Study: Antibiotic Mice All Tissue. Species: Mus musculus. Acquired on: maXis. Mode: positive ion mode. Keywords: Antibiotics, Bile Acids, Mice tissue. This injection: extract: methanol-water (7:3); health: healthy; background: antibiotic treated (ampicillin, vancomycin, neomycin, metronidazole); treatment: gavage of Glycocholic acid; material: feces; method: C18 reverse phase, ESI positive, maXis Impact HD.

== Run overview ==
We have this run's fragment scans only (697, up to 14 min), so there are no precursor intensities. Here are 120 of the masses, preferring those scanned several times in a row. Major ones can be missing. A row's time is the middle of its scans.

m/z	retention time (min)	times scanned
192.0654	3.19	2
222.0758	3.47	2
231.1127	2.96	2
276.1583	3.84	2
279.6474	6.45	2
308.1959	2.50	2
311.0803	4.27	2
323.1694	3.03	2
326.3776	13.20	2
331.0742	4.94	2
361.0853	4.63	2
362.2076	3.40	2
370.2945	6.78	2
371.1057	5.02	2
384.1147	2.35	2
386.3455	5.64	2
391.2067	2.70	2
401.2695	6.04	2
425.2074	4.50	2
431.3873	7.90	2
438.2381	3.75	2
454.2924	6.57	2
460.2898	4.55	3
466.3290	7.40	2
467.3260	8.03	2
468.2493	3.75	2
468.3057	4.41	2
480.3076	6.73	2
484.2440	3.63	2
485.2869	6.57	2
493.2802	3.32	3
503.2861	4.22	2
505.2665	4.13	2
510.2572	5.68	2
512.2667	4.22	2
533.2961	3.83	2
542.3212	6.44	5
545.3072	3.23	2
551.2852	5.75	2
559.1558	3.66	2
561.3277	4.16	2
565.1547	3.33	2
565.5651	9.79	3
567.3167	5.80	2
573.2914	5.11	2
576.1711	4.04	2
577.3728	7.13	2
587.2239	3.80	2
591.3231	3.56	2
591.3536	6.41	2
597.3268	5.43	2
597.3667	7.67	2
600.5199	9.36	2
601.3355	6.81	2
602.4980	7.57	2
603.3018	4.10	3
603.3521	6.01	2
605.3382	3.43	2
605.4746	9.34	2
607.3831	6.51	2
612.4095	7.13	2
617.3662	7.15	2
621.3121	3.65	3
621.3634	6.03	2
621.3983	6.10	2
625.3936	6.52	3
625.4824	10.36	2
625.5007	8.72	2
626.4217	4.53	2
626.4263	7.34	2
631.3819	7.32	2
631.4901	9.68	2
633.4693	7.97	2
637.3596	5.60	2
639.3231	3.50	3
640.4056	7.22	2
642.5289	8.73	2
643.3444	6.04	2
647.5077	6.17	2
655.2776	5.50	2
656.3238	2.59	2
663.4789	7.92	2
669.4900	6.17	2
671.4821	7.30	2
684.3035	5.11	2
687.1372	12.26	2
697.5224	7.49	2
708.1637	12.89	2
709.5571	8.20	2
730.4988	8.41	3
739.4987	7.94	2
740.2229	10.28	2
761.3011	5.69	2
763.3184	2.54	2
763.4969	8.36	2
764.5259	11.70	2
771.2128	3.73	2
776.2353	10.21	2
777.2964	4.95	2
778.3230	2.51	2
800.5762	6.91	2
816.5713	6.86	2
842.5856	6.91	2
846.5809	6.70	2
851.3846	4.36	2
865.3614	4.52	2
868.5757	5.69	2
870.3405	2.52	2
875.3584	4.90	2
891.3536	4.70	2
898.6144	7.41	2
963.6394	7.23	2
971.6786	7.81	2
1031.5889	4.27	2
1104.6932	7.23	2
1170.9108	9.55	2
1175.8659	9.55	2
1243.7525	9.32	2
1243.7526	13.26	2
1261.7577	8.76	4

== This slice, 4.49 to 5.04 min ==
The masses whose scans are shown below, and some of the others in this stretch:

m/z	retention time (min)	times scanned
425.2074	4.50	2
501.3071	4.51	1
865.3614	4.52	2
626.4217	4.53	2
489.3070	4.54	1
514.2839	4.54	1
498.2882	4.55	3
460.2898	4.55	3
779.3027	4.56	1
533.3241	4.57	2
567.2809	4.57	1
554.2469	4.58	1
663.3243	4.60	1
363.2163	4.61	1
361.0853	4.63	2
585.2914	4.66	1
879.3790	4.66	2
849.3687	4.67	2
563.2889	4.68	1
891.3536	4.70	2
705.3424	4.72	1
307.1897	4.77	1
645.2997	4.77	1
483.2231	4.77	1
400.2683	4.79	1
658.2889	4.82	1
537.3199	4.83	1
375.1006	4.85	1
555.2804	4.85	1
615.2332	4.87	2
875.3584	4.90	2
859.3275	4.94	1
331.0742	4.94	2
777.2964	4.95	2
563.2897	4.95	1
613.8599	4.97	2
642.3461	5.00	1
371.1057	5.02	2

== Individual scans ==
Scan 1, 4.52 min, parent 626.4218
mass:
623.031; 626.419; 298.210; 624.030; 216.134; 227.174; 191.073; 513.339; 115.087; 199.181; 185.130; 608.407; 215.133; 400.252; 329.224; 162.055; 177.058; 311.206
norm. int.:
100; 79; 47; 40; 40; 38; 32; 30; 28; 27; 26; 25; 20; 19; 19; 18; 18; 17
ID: Unassigned.

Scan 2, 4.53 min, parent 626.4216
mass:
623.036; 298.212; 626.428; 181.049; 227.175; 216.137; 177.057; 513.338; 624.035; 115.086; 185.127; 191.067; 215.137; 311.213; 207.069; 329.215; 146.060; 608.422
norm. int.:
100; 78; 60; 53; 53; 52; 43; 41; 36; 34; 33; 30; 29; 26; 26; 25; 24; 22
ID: Fragments with one fitting formula: 115.086 C5H11N2O+.

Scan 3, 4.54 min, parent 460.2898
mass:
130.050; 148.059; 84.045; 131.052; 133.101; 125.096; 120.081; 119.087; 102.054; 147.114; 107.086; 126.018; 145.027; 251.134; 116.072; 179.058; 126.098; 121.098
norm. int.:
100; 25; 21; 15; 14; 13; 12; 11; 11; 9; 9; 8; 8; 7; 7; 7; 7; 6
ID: Tentative composition C23H42NO8+. Estimated probability 0.80.
Peaks: m/z 102.054 C4H8NO2+ | m/z 107.086 C8H11+ | m/z 120.081 C8H10N+ | m/z 125.096 C8H13O+ | m/z 126.018 C5H4NO3+ | m/z 130.050 C5H8NO3+ | m/z 133.101 C10H13+ | m/z 148.059 C5H10NO4+

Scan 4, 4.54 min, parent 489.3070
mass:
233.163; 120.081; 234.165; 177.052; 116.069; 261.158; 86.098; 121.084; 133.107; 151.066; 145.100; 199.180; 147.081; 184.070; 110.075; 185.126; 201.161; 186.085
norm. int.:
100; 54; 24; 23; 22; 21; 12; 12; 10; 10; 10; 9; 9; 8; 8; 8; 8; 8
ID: Likely formula C26H40N4O5 ([M+H]+, ion C26H41N4O5+). Estimated probability 0.72.
Peaks: m/z 120.081 C8H10N+ | m/z 145.100 C11H13+ | m/z 177.052 C8H7N3O2+• | m/z 199.180 C11H23N2O+ | m/z 233.163 C14H21N2O+ | m/z 261.158 C15H21N2O2+

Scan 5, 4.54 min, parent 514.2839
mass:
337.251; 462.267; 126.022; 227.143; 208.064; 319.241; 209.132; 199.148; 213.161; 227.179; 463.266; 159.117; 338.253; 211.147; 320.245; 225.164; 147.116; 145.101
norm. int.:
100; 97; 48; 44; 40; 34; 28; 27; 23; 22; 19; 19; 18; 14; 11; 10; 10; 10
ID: Composition C26H44NO7S+; not identified further. Estimated probability 0.97. Class: Steroids and steroid derivatives.
Peaks: m/z 126.022 C2H8NO3S+ | m/z 145.101 C11H13+ | m/z 147.116 C11H15+ | m/z 159.117 C12H15+ | m/z 199.148 C15H19+ | m/z 208.064 C7H14NO4S+ | m/z 209.132 C16H17+ | m/z 211.147 C16H19+ | m/z 225.164 C17H21+ | m/z 227.143 C16H19O+ | m/z 227.179 C17H23+ | m/z 319.241 C24H31+ | m/z 337.251 C24H33O+

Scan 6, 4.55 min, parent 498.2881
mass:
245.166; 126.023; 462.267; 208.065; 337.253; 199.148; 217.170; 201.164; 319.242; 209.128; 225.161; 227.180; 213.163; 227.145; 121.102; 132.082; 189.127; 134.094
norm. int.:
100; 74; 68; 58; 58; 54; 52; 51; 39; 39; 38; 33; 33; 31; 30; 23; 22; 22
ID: Composition C26H44NO6S+; not identified further.

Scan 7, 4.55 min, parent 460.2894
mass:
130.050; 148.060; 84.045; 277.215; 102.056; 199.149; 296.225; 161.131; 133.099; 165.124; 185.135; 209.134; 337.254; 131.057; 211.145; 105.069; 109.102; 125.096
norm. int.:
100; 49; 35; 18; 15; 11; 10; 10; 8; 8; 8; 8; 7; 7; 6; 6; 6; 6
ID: Likely formula C23H41NO8 ([M+H]+, ion C23H42NO8+). Estimated probability 0.78. Class: Carboxylic acids and derivatives. This scan alone may not settle the call.
Peaks: m/z 125.096 C8H13O+ | m/z 130.050 C5H8NO3+ | m/z 148.060 C5H10NO4+ | m/z 161.131 C12H17+ | m/z 277.215 C18H29O2+ (loss of C5H13NO6)

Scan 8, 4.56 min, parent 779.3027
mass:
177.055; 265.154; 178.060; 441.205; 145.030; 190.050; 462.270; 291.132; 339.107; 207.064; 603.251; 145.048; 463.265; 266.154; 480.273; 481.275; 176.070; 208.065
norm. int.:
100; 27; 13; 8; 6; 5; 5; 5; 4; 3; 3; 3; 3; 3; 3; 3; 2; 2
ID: Likely formula C40H46N2O14 ([M+H]+, ion C40H47N2O14+). Estimated probability 0.84. Class: Cinnamic acids and derivatives.
Peaks: m/z 177.055 C10H9O3+ | m/z 190.050 C10H8NO3+ | m/z 265.154 C14H21N2O3+ | m/z 291.132 C15H19N2O4+

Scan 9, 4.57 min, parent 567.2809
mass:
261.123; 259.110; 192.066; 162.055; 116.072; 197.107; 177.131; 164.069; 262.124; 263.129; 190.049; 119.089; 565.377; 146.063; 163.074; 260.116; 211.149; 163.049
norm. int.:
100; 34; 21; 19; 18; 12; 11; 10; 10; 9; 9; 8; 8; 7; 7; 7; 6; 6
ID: Tentative composition C30H39N4O7+. Estimated probability 0.59.
Chance of each structure for C30H38N4O7 [M+H]+: CC1CN(C(C)CO)C(=O)c2cccc(NC(=O)C3CC3)c2OC1CN(C)Cc1ccc(C(=O)NCC(=O)O)cc1 (in silico), p=10% | CC1CN(C(C)CO)C(=O)c2cc(NC(=O)C3CC3)ccc2OC1CN(C)Cc1ccc(C(=O)NCC(=O)O)cc1 (in silico), p=4% | none of these, p=86%
Peaks: m/z 162.055 C9H8NO2+ | m/z 163.074 C10H11O2+ | m/z 164.069 C9H10NO2+ | m/z 192.066 C10H10NO3+ | m/z 197.107 C13H13N2+ | m/z 259.110 C17H13N3+• | m/z 261.123 C14H17N2O3+

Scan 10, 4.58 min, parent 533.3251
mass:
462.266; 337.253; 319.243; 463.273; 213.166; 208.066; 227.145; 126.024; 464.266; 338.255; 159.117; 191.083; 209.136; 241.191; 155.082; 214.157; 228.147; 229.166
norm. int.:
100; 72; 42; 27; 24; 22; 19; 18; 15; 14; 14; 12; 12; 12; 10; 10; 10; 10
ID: Likely formula C26H45NO7S ([M+NH4]+, ion C26H49N2O7S+). Estimated probability 0.74. Class: Steroids and steroid derivatives.
Chance of each structure for C26H45NO7S [M+NH4]+: CC(CCC(=O)NCCS(=O)(=O)O)C1CCC2C3(O)CCC4CC(O)CCC4(C)C3CC(O)C12C, p=7% | Taurocholic acid, CC(CCC(=O)NCCS(=O)(=O)O)C1CCC2C3C(O)CC4CC(O)CCC4(C)C3CC(O)C12C, p=4% | none of these, p=89%
Peaks: m/z 126.024 C5H6N2S+• | m/z 159.117 C12H15+ | m/z 208.066 C10H12N2OS+• | m/z 209.136 C13H21S+ | m/z 213.166 C13H25S+ | m/z 241.191 C13H25N2O2+ | m/z 319.243 C21H35S+ | m/z 337.253 C24H33O+ | m/z 462.266 C26H40NO4S+ | m/z 463.273 C23H43O7S+ (loss of C3H6N2) | m/z 464.266 C22H42NO7S+ (loss of C4H7N)

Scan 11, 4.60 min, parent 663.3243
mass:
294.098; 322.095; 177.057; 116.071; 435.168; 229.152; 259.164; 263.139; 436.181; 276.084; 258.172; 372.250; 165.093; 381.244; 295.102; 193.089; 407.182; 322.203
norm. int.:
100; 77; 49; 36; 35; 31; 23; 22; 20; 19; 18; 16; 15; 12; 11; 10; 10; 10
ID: Unknown.

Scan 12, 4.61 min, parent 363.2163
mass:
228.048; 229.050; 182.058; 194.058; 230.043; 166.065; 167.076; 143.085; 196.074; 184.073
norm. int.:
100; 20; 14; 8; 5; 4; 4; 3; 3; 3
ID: Tentative composition C21H31O5+. This scan alone may not settle the call. Much of the strong signal is not assigned to this ion.

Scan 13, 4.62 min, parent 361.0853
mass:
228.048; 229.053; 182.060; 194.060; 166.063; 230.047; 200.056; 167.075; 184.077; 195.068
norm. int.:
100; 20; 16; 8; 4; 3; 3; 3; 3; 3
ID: Likely formula C17H16N2O5S ([M+H]+, ion C17H17N2O5S+). Estimated probability 0.80. Class: Carboxylic acids and derivatives.
Peaks: m/z 182.060 C12H8NO+ (loss of C5H9NO4S) | m/z 194.060 C13H8NO+ (loss of C4H9NO4S) | m/z 228.048 C13H10NOS+ (loss of C4H7NO4)

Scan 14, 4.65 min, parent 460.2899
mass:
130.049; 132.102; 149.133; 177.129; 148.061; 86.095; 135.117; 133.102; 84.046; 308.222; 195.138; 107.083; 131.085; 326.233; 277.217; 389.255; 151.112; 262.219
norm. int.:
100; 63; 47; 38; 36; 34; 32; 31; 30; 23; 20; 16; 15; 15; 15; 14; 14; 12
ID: Tentative composition C23H42NO8+. This scan alone may not settle the call. Estimated probability 0.77.
Peaks: m/z 86.095 C5H12N+ | m/z 130.049 C5H8NO3+ | m/z 131.085 C10H11+ | m/z 132.102 C6H14NO2+ | m/z 135.117 C10H15+ | m/z 149.133 C11H17+ | m/z 151.112 C10H15O+ | m/z 195.138 C12H19O2+ | m/z 308.222 C18H30NO3+ (loss of C5H12O5) | m/z 326.233 C18H32NO4+ (loss of C5H10O4) | m/z 389.255 C23H35NO4+•

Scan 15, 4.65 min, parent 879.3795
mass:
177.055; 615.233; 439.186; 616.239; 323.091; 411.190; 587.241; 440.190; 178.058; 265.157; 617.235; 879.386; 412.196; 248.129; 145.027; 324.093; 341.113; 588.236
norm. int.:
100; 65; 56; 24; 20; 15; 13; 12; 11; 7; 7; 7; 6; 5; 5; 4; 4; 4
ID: Likely formula C48H54N4O12 ([M+H]+, ion C48H55N4O12+). Estimated probability 0.74.
Peaks: m/z 145.027 C9H5O2+ | m/z 177.055 C10H9O3+ | m/z 341.113 C18H17N2O5+ | m/z 411.190 C23H27N2O5+ | m/z 439.186 C24H27N2O6+ | m/z 615.233 C34H35N2O9+ | m/z 879.386 C48H55N4O12+ (precursor)

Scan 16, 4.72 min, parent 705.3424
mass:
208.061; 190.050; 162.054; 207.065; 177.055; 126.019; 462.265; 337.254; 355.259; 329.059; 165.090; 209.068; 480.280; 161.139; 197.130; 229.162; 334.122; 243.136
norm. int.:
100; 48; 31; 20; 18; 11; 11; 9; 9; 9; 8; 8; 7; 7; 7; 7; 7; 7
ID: Ion C35H43F2N10O4+; neutral C35H42F2N10O4, RDBE 19; structure open.
Peaks: m/z 161.139 C6H17N4O+ | m/z 165.090 C10H13O2+ | m/z 190.050 C10H8NO3+ | m/z 197.130 C7H18FN2O3+

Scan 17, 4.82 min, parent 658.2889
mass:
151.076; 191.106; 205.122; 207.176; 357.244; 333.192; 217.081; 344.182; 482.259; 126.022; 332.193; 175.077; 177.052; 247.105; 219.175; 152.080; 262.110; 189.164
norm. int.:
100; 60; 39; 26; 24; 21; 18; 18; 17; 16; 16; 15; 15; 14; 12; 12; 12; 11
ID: Formula only (level 4): C33H36FN9O5, [M+H]+.
Peaks: m/z 175.077 C8H12FO3+ | m/z 207.176 C11H24FO2+ | m/z 217.081 C8H13N2O5+ | m/z 262.110 C12H13FN5O+

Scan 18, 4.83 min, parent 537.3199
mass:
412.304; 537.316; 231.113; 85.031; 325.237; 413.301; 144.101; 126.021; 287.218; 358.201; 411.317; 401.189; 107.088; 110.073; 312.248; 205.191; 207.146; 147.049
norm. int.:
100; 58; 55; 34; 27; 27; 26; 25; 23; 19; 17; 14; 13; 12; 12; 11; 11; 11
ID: Not annotated.

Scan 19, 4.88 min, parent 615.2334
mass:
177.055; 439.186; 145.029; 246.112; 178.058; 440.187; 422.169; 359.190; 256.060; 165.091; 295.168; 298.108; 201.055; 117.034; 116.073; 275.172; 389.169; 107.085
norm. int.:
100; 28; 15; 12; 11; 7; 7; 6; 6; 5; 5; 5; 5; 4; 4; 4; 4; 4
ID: Tentative composition C34H35N2O9+. Estimated probability 0.66.
Peaks: m/z 145.029 C9H5O2+ | m/z 165.091 C10H13O2+ | m/z 177.055 C10H9O3+ | m/z 201.055 C12H9O3+ | m/z 246.112 C14H16NO3+ | m/z 256.060 C14H10NO4+ | m/z 295.168 C20H23O2+ | m/z 298.108 C17H16NO4+ | m/z 439.186 C24H27N2O6+ (loss of C10H8O3)

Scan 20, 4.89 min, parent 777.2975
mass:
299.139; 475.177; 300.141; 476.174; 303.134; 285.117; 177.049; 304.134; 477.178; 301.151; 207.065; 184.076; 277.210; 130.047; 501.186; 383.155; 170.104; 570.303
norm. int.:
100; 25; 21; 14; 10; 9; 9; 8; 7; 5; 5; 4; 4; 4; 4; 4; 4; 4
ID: Tentative composition C39H45N4O13+. This scan alone may not settle the call. Estimated probability 0.72.
Peaks: m/z 177.049 C5H9N2O5+ | m/z 184.076 C12H10NO+ | m/z 207.065 C11H11O4+ | m/z 285.117 C10H21O9+ | m/z 299.139 C17H19N2O3+ | m/z 301.151 C12H21N4O5+ | m/z 303.134 C16H19N2O4+ | m/z 475.177 C29H23N4O3+ | m/z 476.174 C20H30NO12+

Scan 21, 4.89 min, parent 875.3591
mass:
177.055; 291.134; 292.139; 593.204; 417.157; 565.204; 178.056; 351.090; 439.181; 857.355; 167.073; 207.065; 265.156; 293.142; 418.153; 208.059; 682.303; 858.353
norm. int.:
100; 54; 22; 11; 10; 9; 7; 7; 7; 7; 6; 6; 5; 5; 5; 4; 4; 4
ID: Tentative composition C46H55N2O15+. Estimated probability 0.53.
Peaks: m/z 177.055 C10H9O3+ | m/z 207.065 C11H11O4+ | m/z 208.059 C10H10NO4+ | m/z 291.134 C15H19N2O4+ | m/z 418.153 C14H28NO13+ | m/z 593.204 C35H31NO8+•

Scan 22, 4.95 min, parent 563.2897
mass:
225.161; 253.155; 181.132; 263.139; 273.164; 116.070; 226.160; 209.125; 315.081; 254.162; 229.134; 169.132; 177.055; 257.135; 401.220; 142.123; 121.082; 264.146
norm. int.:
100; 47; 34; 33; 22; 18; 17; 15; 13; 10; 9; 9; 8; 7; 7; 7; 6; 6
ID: Tentative composition C28H43N4O6S+. Estimated probability 0.53.
Peaks: m/z 116.070 C5H10NO2+ | m/z 142.123 C8H16NO+ | m/z 177.055 C10H9O3+ | m/z 181.132 C10H17N2O+ | m/z 229.134 C14H17N2O+ | m/z 253.155 C13H21N2O3+ | m/z 257.135 C17H21S+ | m/z 263.139 C14H19N2O3+ | m/z 273.164 C21H21+

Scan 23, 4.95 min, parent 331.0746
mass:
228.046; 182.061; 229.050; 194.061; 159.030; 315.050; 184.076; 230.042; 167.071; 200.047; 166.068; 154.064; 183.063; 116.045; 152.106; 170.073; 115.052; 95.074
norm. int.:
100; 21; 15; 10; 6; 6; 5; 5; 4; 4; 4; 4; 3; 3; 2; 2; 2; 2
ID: Tentative composition C16H15N2O4S+. Estimated probability 0.64.
Peaks: m/z 167.071 C9H11O3+ (loss of C7H4N2OS) | m/z 184.076 C12H10NO+ (loss of C4H5NO3S) | m/z 228.046 C13H10NOS+ (loss of C3H5NO3)

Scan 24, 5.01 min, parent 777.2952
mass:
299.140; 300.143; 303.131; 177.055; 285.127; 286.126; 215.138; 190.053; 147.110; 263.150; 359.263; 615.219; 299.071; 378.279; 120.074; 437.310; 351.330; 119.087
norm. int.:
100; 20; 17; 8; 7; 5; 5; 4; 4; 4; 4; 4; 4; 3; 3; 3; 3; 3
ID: Tentative composition C39H45N4O13+. This scan alone may not settle the call. Estimated probability 0.69.
Peaks: m/z 177.055 C10H9O3+ | m/z 215.138 C10H19N2O3+ | m/z 285.127 C21H17O+ | m/z 299.140 C17H19N2O3+

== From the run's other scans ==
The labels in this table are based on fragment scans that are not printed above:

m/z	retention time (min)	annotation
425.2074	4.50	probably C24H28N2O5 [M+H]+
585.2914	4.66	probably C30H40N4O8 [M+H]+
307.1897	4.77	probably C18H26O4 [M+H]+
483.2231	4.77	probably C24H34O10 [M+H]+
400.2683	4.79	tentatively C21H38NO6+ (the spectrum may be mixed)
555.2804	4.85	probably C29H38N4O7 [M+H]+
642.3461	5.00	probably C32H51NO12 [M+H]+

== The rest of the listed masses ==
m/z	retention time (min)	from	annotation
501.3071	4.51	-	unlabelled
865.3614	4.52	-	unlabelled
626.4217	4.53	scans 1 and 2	unlabelled
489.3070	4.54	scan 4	probably C26H40N4O5 [M+H]+
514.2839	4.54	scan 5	C26H44NO7S+
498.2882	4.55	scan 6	probably C26H44NO6S+
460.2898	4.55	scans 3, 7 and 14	probably C23H41NO8 [M+H]+
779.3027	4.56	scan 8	probably C40H46N2O14 [M+H]+
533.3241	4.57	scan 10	probably C26H45NO7S [M+NH4]+
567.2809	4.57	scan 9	tentatively C30H39N4O7+
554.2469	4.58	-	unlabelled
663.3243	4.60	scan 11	unlabelled
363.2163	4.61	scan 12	tentatively C21H31O5+ (the spectrum may be mixed)
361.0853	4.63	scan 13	probably C17H16N2O5S [M+H]+
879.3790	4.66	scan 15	probably C48H54N4O12 [M+H]+
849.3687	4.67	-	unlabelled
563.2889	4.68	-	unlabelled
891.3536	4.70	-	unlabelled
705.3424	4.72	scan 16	C35H43F2N10O4+
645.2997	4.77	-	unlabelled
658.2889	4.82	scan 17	probably C33H36FN9O5 [M+H]+
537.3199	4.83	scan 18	unlabelled
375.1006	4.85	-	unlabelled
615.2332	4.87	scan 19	tentatively C34H35N2O9+
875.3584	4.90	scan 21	tentatively C46H55N2O15+
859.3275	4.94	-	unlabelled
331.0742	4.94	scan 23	tentatively C16H15N2O4S+
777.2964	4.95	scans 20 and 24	tentatively C39H45N4O13+
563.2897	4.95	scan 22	tentatively C28H43N4O6S+
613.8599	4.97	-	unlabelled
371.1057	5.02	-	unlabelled